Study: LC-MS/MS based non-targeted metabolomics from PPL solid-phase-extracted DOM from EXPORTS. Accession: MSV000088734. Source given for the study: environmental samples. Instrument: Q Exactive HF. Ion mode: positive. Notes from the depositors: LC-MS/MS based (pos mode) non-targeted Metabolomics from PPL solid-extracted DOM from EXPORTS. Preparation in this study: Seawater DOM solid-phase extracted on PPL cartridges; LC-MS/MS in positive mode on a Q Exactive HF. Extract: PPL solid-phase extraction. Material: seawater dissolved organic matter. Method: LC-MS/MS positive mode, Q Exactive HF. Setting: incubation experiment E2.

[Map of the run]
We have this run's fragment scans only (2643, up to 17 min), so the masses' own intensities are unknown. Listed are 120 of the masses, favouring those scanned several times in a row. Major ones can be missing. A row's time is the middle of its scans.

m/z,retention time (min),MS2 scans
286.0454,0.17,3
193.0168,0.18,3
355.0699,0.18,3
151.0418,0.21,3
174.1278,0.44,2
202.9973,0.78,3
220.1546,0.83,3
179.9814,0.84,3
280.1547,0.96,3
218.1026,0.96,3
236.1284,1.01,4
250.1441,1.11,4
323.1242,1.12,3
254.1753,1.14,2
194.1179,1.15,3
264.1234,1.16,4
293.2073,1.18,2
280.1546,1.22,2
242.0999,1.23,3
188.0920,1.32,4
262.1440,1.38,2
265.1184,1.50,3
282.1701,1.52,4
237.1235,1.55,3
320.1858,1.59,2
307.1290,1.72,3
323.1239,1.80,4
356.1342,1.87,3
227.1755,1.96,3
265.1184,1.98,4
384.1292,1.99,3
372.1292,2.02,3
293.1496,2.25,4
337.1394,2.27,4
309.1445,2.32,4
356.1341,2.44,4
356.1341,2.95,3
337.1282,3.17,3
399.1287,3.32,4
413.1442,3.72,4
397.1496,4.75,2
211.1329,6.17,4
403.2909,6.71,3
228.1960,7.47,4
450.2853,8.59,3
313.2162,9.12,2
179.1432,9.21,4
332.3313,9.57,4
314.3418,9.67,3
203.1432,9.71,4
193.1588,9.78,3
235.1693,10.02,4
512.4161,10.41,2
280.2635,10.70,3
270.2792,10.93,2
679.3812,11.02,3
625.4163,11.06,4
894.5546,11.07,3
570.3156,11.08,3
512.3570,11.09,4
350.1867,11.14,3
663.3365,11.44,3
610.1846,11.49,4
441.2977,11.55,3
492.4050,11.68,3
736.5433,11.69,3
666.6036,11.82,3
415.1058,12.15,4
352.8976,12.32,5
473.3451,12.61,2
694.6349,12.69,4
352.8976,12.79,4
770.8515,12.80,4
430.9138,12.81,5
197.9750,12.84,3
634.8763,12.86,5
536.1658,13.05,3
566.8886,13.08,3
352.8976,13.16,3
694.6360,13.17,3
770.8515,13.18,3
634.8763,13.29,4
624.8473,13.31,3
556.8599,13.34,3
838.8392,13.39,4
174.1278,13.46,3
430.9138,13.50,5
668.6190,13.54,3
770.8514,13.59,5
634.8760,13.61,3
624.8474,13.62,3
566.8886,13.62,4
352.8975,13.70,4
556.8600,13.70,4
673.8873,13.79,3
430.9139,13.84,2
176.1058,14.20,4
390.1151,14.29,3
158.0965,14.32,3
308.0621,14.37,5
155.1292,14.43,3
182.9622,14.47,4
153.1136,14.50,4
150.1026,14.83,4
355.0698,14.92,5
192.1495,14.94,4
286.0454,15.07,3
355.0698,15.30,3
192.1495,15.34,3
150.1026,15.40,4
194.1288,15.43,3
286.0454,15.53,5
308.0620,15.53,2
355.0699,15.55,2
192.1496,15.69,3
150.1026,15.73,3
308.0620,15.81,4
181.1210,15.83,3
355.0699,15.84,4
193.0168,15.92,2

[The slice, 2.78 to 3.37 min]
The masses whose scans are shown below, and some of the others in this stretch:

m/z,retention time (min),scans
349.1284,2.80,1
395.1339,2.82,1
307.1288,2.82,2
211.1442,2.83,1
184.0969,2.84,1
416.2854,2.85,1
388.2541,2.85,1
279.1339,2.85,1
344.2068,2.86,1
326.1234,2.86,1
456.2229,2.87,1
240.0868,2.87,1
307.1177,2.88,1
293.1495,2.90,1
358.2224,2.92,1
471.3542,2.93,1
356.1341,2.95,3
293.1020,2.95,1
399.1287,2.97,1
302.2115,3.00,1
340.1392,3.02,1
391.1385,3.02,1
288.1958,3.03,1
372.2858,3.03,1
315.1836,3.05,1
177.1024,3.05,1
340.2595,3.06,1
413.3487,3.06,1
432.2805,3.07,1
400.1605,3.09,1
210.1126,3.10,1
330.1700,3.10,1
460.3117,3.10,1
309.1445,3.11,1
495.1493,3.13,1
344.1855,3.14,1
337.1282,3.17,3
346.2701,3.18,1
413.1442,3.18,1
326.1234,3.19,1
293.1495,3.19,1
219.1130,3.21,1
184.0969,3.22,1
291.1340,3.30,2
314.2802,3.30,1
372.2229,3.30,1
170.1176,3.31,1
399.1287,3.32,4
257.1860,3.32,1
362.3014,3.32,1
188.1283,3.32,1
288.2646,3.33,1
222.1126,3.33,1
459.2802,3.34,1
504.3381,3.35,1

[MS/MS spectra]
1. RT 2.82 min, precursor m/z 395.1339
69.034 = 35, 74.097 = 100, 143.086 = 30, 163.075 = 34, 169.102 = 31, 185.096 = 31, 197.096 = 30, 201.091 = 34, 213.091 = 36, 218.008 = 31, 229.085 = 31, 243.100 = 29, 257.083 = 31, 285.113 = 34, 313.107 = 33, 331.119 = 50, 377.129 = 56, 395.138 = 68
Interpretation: Likely formula C19H22O9 ([M+H]+, ion C19H23O9+).

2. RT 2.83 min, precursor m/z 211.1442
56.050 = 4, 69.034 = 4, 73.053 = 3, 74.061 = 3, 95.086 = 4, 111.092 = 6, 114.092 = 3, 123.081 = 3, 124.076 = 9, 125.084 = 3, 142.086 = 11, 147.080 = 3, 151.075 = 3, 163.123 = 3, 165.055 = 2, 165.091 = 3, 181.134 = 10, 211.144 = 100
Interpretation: Tentative composition C11H19N2O2+. (p = 0.82).
Annotated peaks: 56.050 = C3H6N+; 69.034 = C4H5O+; 74.061 = C3H8NO+; 95.086 = C7H11+; 111.092 = C6H11N2+; 114.092 = C6H12NO+ (C5H7NO lost); 123.081 = C8H11O+ (C3H8N2O lost); 124.076 = C7H10NO+ (C4H9NO lost); 142.086 = C7H12NO2+ (C4H7N lost); 147.080 = C10H11O+; 151.075 = C9H11O2+ (C2H8N2 lost); 163.123 = C10H15N2+ (CH4O2 lost); 165.091 = C10H13O2+ (CH6N2 lost); 181.134 = C10H17N2O+ (CH2O lost); 211.144 = precursor

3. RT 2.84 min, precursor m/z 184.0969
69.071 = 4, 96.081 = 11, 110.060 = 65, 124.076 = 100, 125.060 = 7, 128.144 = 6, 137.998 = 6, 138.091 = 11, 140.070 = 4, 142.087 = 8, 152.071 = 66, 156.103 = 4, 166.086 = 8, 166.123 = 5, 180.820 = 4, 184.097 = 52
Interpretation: Likely formula C9H13NO3 ([M+H]+, ion C9H14NO3+). (p = 0.81).
Annotated peaks: 96.081 = C6H10N+ (C3H4O3 lost); 110.060 = C6H8NO+ (C3H6O2 lost); 124.076 = C7H10NO+ (C2H4O2 lost); 125.060 = C7H9O2+ (C2H5NO lost); 138.091 = C8H12NO+ (CH2O2 lost); 142.087 = C7H12NO2+ (C2H2O lost); 152.071 = C8H10NO2+ (CH4O lost); 166.086 = C9H12NO2+ (H2O lost); 184.097 = precursor

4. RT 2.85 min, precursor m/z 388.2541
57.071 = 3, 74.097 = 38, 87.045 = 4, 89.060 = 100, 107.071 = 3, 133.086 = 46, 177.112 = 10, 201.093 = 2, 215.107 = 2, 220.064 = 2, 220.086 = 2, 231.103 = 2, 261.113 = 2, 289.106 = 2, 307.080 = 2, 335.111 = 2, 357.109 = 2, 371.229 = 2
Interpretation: Ion formula C16H38NO9+; adduct and structure open. (p = 1.00).
Annotated peaks: 87.045 = C4H7O2+; 89.060 = C4H9O2+; 133.086 = C6H13O3+; 177.112 = C8H17O4+

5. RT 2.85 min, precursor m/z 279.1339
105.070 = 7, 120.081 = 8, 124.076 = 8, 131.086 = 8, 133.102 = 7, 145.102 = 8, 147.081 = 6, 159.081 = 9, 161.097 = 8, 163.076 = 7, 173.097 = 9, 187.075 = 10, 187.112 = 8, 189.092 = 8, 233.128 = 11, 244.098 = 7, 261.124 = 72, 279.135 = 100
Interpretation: Tentative composition C14H19N2O4+. (p = 0.80).
Annotated peaks: 105.070 = C8H9+; 120.081 = C8H10N+; 124.076 = C7H10NO+; 131.086 = C10H11+; 133.102 = C10H13+; 145.102 = C11H13+; 147.081 = C10H11O+; 159.081 = C11H11O+; 161.097 = C11H13O+; 163.076 = C10H11O2+; 173.097 = C12H13O+; 187.075 = C12H11O2+ (C2H8N2O2 lost); 187.112 = C13H15O+ (CH4N2O3 lost); 189.092 = C12H13O2+ (C2H6N2O2 lost); 233.128 = C13H17N2O2+ (CH2O2 lost); 244.098 = C14H14NO3+ (H2O + NH3 lost); 261.124 = C14H17N2O3+ (H2O lost); 279.135 = precursor

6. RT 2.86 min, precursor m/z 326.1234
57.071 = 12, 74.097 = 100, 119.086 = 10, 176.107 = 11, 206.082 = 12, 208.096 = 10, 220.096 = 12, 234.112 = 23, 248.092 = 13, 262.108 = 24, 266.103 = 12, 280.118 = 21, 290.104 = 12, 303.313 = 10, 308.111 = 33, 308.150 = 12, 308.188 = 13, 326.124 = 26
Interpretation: Likely formula C15H19NO7 ([M+H]+, ion C15H20NO7+). (p = 0.91).
Annotated peaks: 57.071 = C4H9+; 74.097 = C4H12N+; 119.086 = C9H11+; 176.107 = C11H14NO+; 206.082 = C11H12NO3+; 234.112 = C13H16NO3+ (C2H4O4 lost); 248.092 = C13H14NO4+ (C2H6O3 lost); 262.108 = C14H16NO4+ (CH2O2 + H2O lost); 266.103 = C13H16NO5+ (C2H4O2 lost); 280.118 = C14H18NO5+ (CH2O2 lost); 290.104 = C15H16NO5+ (2 H2O lost); 326.124 = precursor

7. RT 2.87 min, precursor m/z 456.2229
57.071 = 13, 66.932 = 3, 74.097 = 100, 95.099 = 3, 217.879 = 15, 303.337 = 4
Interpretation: Fragments with one fitting formula: 74.097 C4H12N+. Ranked ion formulas (unconfirmed): C22H34NO9+ 0.19. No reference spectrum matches.

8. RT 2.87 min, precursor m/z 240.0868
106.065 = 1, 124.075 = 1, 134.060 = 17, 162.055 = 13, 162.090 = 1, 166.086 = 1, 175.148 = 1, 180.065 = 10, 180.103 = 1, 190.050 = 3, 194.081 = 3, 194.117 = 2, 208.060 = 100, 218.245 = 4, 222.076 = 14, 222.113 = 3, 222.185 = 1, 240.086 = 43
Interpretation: Likely formula C11H13NO5 ([M+H]+, ion C11H14NO5+). (p = 0.97).
Annotated peaks: 134.060 = C8H8NO+; 162.055 = C9H8NO2+ (C2H6O3 lost); 180.065 = C9H10NO3+ (C2H4O2 lost); 208.060 = C10H10NO4+ (CH4O lost); 222.076 = C11H12NO4+ (H2O lost); 240.086 = precursor

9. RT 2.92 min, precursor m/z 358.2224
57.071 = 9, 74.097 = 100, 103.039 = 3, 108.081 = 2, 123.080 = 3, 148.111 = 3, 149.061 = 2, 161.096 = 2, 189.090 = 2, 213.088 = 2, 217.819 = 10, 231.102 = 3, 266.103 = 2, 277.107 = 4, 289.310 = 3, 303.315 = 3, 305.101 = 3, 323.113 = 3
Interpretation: Ranked ion formulas (unconfirmed): C18H32NO6+ 0.53. If C18H32NO6+: peaks explained: 74.097 C4H12N+, 57.071 C4H9+. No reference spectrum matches.

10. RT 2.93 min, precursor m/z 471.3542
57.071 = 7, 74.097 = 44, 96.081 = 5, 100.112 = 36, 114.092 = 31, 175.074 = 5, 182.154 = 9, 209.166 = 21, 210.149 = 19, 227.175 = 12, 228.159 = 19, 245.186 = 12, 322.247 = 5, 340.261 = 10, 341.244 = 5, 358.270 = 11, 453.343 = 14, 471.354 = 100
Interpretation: Likely formula C24H46N4O5 ([M+H]+, ion C24H47N4O5+). (p = 0.93). Likely class: Fatty Acyls.
Annotated peaks: 57.071 = C4H9+; 74.097 = C4H12N+; 96.081 = C6H10N+; 100.112 = C6H14N+; 114.092 = C6H12NO+; 175.074 = C9H9N3O+•; 182.154 = C11H20NO+; 209.166 = C12H21N2O+; 210.149 = C12H20NO2+; 340.261 = C18H34N3O3+; 341.244 = C18H33N2O4+; 471.354 = precursor

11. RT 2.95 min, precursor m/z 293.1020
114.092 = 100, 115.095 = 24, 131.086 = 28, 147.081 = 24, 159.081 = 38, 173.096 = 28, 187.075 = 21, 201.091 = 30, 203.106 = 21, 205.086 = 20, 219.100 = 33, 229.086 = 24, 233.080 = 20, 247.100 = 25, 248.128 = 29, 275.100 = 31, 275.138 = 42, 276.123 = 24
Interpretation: Tentative composition C15H17O6+. (p = 0.85).
Annotated peaks: 131.086 = C10H11+; 147.081 = C10H11O+; 159.081 = C11H11O+; 173.096 = C12H13O+; 201.091 = C13H13O2+ (C2H4O4 lost); 203.106 = C13H15O2+ (C2H2O4 lost); 205.086 = C12H13O3+ (C3H4O3 lost); 229.086 = C14H13O3+ (CH2O2 + H2O lost)

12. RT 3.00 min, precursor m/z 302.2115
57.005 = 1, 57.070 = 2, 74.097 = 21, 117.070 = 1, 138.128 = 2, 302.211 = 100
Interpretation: Ion formula C19H28NO2+; adduct and structure open. (p = 0.97).
Annotated peaks: 57.070 = C4H9+; 74.097 = C4H12N+; 117.070 = C9H9+; 138.128 = C9H16N+; 302.211 = precursor

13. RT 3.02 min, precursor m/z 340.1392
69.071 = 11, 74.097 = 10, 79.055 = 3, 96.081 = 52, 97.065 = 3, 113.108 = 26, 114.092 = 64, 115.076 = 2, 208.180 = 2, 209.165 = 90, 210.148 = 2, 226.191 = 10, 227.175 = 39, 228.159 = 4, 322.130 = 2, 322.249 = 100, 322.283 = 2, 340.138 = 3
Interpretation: Tentative composition C16H22NO7+. A better scan would help confirm this. Some main peaks are unassigned, so the spectrum may be mixed.

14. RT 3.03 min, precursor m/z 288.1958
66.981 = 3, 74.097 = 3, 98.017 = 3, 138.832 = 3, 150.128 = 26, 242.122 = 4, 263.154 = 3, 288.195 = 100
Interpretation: Ion formula C18H26NO2+; adduct and structure open. A better scan would help confirm this. (p = 0.95).
Annotated peaks: 74.097 = C4H12N+; 150.128 = C10H16N+; 288.195 = precursor

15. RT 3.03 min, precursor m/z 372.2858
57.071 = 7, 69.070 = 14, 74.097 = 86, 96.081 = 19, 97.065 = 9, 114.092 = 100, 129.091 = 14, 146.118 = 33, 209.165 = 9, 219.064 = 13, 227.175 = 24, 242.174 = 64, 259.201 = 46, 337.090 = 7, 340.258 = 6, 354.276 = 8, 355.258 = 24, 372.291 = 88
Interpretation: Fragments with one fitting formula: 146.118 C7H16NO2+, 129.091 C7H13O2+, 114.092 C6H12NO+, 97.065 C6H9O+, 96.081 C6H10N+, 74.097 C4H12N+, 69.070 C5H9+, 57.071 C4H9+. Formula: undetermined. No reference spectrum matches.

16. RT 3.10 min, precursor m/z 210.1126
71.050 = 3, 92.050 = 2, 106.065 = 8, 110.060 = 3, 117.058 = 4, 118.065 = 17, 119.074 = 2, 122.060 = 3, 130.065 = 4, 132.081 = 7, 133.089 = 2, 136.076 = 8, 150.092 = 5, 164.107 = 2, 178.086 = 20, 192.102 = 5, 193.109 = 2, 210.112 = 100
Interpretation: Likely formula C11H15NO3 ([M+H]+, ion C11H16NO3+). (p = 0.73).
Candidates for C11H15NO3 [M+H]+, with the chance of each: methyl 5-(1-oxidopyridin-1-ium-3-yl)pentanoate, COC(=O)CCCCc1ccc[n+]([O-])c1: 30%; other: 70%
Annotated peaks: 71.050 = C4H7O+; 92.050 = C6H6N+; 106.065 = C7H8N+; 110.060 = C6H8NO+; 117.058 = C8H7N+•; 118.065 = C8H8N+ (C3H8O3 lost); 122.060 = C7H8NO+ (C4H8O2 lost); 130.065 = C9H8N+; 132.081 = C9H10N+ (C2H6O3 lost); 136.076 = C8H10NO+ (C3H6O2 lost); 150.092 = C9H12NO+ (C2H4O2 lost); 164.107 = C10H14NO+ (CH2O2 lost); 178.086 = C10H12NO2+ (CH4O lost); 192.102 = C11H14NO2+ (H2O lost); 210.112 = precursor

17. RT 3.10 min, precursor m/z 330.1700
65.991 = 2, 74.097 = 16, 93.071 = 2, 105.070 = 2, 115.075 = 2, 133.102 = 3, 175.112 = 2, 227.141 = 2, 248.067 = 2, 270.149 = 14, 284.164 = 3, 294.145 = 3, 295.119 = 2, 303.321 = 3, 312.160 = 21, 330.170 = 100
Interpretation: Ion formula C19H24NO4+; adduct and structure open. (p = 1.00).
Annotated peaks: 74.097 = C4H12N+; 93.071 = C7H9+; 105.070 = C8H9+; 115.075 = C6H11O2+; 133.102 = C10H13+; 175.112 = C12H15O+; 270.149 = C17H20NO2+ (C2H4O2 lost); 312.160 = C19H22NO3+ (H2O lost); 330.170 = precursor

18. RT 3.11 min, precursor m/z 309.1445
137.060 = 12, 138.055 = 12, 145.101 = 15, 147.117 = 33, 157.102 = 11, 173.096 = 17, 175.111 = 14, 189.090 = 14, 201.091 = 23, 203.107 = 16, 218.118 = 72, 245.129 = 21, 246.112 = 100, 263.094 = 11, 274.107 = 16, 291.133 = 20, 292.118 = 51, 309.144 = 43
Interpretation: Ion formula C15H21N2O5+; adduct and structure open. (p = 0.99).
Annotated peaks: 137.060 = C8H9O2+; 138.055 = C7H8NO2+; 145.101 = C11H13+; 147.117 = C11H15+; 157.102 = C12H13+; 173.096 = C12H13O+; 175.111 = C12H15O+; 201.091 = C13H13O2+; 203.107 = C13H15O2+; 218.118 = C13H16NO2+ (C2H5NO3 lost); 245.129 = C14H17N2O2+ (CH2O2 + H2O lost); 246.112 = C14H16NO3+ (CH5NO2 lost); 274.107 = C15H16NO4+ (H2O + NH3 lost); 309.144 = precursor

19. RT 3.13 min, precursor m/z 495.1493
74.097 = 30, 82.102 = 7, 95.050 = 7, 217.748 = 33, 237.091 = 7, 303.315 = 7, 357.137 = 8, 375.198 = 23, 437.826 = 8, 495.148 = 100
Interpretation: Fragments with one fitting formula: 95.050 C6H7O+, 74.097 C4H12N+. Formula: undetermined. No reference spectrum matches.

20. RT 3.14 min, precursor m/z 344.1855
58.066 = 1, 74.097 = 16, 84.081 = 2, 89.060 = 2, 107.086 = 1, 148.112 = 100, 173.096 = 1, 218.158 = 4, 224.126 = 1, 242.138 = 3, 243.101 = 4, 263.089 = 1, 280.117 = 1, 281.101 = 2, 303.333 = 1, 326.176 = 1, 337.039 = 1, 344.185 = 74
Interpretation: Ion formula C20H26NO4+; adduct and structure open. (p = 1.00).
Annotated peaks: 74.097 = C4H12N+; 148.112 = C10H14N+; 344.185 = precursor

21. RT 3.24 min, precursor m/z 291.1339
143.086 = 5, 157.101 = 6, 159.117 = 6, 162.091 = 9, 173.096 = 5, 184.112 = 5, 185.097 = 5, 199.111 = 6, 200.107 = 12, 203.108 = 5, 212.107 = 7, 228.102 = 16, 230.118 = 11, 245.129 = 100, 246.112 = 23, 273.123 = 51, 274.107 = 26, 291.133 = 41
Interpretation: Ion formula C15H19N2O4+; adduct and structure open. (p = 0.99).
Annotated peaks: 143.086 = C11H11+; 157.101 = C12H13+; 159.117 = C12H15+; 173.096 = C12H13O+; 184.112 = C13H14N+; 185.097 = C13H13O+; 200.107 = C13H14NO+ (C2H5NO3 lost); 203.108 = C13H15O2+ (C2H4N2O2 lost); 212.107 = C14H14NO+ (CH5NO3 lost); 228.102 = C14H14NO2+ (CH5NO2 lost); 230.118 = C14H16NO2+ (CH3NO2 lost); 245.129 = C14H17N2O2+ (CH2O2 lost); 246.112 = C14H16NO3+ (CH3NO lost); 273.123 = C15H17N2O3+ (H2O lost); 291.133 = precursor

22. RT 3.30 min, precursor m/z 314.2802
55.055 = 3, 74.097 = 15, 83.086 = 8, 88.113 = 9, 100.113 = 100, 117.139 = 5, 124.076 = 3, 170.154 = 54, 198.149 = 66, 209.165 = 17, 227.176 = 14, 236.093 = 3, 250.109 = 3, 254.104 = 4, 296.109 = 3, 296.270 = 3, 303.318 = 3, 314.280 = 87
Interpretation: Likely formula C17H35N3O2 ([M+H]+, ion C17H36N3O2+). (p = 0.96).
Candidates for C17H35N3O2 [M+H]+, with the chance of each: CCCCCNC(=O)CCCCC(=O)NCCCCCCN (in silico): 20%; other: 80%
Annotated peaks: 74.097 = C4H12N+; 83.086 = C6H11+; 88.113 = C5H14N+; 100.113 = C6H14N+; 117.139 = C6H17N2+; 170.154 = C10H20NO+; 198.149 = C11H20NO2+; 227.176 = C12H23N2O2+ (C5H13N lost); 314.280 = precursor

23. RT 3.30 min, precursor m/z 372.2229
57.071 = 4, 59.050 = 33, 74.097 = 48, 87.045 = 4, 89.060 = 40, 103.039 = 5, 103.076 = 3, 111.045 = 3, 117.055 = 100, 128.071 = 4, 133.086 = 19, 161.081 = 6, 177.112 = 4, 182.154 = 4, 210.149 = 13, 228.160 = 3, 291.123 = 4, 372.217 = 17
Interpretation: Ion formula C15H34NO9+; adduct and structure open. (p = 0.99). Likely class: Carboxylic acids and derivatives.
Annotated peaks: 57.071 = C4H9+; 59.050 = C3H7O+; 87.045 = C4H7O2+; 89.060 = C4H9O2+; 103.039 = C4H7O3+; 117.055 = C5H9O3+; 133.086 = C6H13O3+; 161.081 = C7H13O4+; 182.154 = C11H20NO+; 210.149 = C12H20NO2+

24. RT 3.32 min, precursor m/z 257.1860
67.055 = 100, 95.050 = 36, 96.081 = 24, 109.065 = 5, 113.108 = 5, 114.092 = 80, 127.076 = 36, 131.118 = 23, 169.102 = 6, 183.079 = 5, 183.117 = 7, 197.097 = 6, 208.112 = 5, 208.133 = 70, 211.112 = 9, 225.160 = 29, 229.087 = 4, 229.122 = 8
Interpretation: Likely formula C13H24N2O3 ([M+H]+, ion C13H25N2O3+). (p = 0.87).
Annotated peaks: 67.055 = C5H7+; 95.050 = C6H7O+; 96.081 = C6H10N+; 109.065 = C7H9O+; 113.108 = C6H13N2+; 114.092 = C6H12NO+; 127.076 = C7H11O2+; 131.118 = C6H15N2O+; 208.133 = C12H18NO2+; 225.160 = C12H21N2O2+ (CH4O lost)

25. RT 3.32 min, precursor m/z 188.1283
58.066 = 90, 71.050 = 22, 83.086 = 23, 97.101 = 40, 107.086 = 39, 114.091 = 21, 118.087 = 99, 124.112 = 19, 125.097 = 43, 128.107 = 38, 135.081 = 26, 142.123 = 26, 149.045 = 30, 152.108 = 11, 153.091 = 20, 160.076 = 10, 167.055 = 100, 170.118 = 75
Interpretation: Ion formula C9H18NO3+; adduct and structure open. (p = 1.00).
Annotated peaks: 58.066 = C3H8N+; 71.050 = C4H7O+; 83.086 = C6H11+; 97.101 = C7H13+ (C2H5NO3 lost); 107.086 = C8H11+; 114.091 = C6H12NO+ (C3H6O2 lost); 118.087 = C5H12NO2+ (C4H6O lost); 124.112 = C8H14N+ (CH2O2 + H2O lost); 125.097 = C8H13O+ (CH5NO2 lost); 128.107 = C7H14NO+ (C2H4O2 lost); 135.081 = C9H11O+ (2 H2O + NH3 lost); 142.123 = C8H16NO+ (CH2O2 lost); 152.108 = C9H14NO+ (2 H2O lost); 153.091 = C9H13O2+ (H2O + NH3 lost); 170.118 = C9H16NO2+ (H2O lost)

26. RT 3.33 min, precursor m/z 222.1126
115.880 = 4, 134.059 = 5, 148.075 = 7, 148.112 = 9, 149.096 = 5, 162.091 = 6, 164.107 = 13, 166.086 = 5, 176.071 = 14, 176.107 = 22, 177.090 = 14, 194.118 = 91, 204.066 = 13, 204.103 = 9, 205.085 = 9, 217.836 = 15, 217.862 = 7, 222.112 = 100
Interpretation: Ion formula C12H16NO3+; adduct and structure open. (p = 0.99).
Annotated peaks: 134.059 = C8H8NO+ (C4H8O2 lost); 148.075 = C9H10NO+ (C3H6O2 lost); 148.112 = C10H14N+ (C2H2O3 lost); 149.096 = C10H13O+ (C2H3NO2 lost); 164.107 = C10H14NO+ (C2H2O2 lost); 166.086 = C9H12NO2+ (C3H4O lost); 176.071 = C10H10NO2+ (C2H6O lost); 176.107 = C11H14NO+ (CH2O2 lost); 194.118 = C11H16NO2+ (CO lost); 204.103 = C12H14NO2+ (H2O lost); 222.112 = precursor

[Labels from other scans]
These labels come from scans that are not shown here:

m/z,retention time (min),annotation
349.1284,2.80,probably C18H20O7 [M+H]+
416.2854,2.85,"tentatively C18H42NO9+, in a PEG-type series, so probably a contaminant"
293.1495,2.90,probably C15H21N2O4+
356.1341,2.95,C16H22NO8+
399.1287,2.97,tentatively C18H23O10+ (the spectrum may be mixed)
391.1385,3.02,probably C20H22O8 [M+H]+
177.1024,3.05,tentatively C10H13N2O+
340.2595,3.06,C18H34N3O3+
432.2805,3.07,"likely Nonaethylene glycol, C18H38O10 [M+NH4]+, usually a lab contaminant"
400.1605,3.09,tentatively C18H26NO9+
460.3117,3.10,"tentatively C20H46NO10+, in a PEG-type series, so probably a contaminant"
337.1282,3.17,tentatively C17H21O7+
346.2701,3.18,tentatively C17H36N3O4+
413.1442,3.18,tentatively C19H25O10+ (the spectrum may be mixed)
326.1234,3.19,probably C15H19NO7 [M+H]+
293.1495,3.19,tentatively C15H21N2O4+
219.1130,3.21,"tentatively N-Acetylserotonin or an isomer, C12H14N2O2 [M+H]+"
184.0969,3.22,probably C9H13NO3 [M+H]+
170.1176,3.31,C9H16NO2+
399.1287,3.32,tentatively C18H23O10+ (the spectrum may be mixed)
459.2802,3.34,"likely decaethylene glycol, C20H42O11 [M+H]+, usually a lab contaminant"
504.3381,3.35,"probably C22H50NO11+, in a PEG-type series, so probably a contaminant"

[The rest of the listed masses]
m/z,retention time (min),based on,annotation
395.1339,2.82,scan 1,probably C19H22O9 [M+H]+
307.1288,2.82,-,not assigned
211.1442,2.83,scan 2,tentatively C11H19N2O2+
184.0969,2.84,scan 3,probably C9H13NO3 [M+H]+
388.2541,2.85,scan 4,C16H38NO9+
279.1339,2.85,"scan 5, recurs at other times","tentatively C14H19N2O4+ (perhaps background, or a peak's tail)"
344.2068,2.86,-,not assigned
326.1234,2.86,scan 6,probably C15H19NO7 [M+H]+
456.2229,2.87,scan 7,not assigned
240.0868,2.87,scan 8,probably C11H13NO5 [M+H]+
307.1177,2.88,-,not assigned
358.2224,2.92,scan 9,not assigned
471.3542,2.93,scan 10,probably C24H46N4O5 [M+H]+
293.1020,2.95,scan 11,tentatively C15H17O6+
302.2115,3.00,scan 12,C19H28NO2+
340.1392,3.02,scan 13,tentatively C16H22NO7+ (the spectrum may be mixed)
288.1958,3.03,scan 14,probably C18H26NO2+
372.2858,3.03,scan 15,not assigned
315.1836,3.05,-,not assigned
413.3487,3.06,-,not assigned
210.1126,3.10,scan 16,probably C11H15NO3 [M+H]+
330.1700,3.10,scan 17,C19H24NO4+
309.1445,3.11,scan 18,C15H21N2O5+
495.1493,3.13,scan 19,not assigned
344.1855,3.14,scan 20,C20H26NO4+
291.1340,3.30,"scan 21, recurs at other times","C15H19N2O4+ (perhaps background, or a peak's tail)"
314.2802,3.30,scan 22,probably C17H35N3O2 [M+H]+
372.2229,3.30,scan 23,C15H34NO9+
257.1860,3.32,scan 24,probably C13H24N2O3 [M+H]+
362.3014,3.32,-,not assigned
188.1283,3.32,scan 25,C9H18NO3+
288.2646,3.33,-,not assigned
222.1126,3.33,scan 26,C12H16NO3+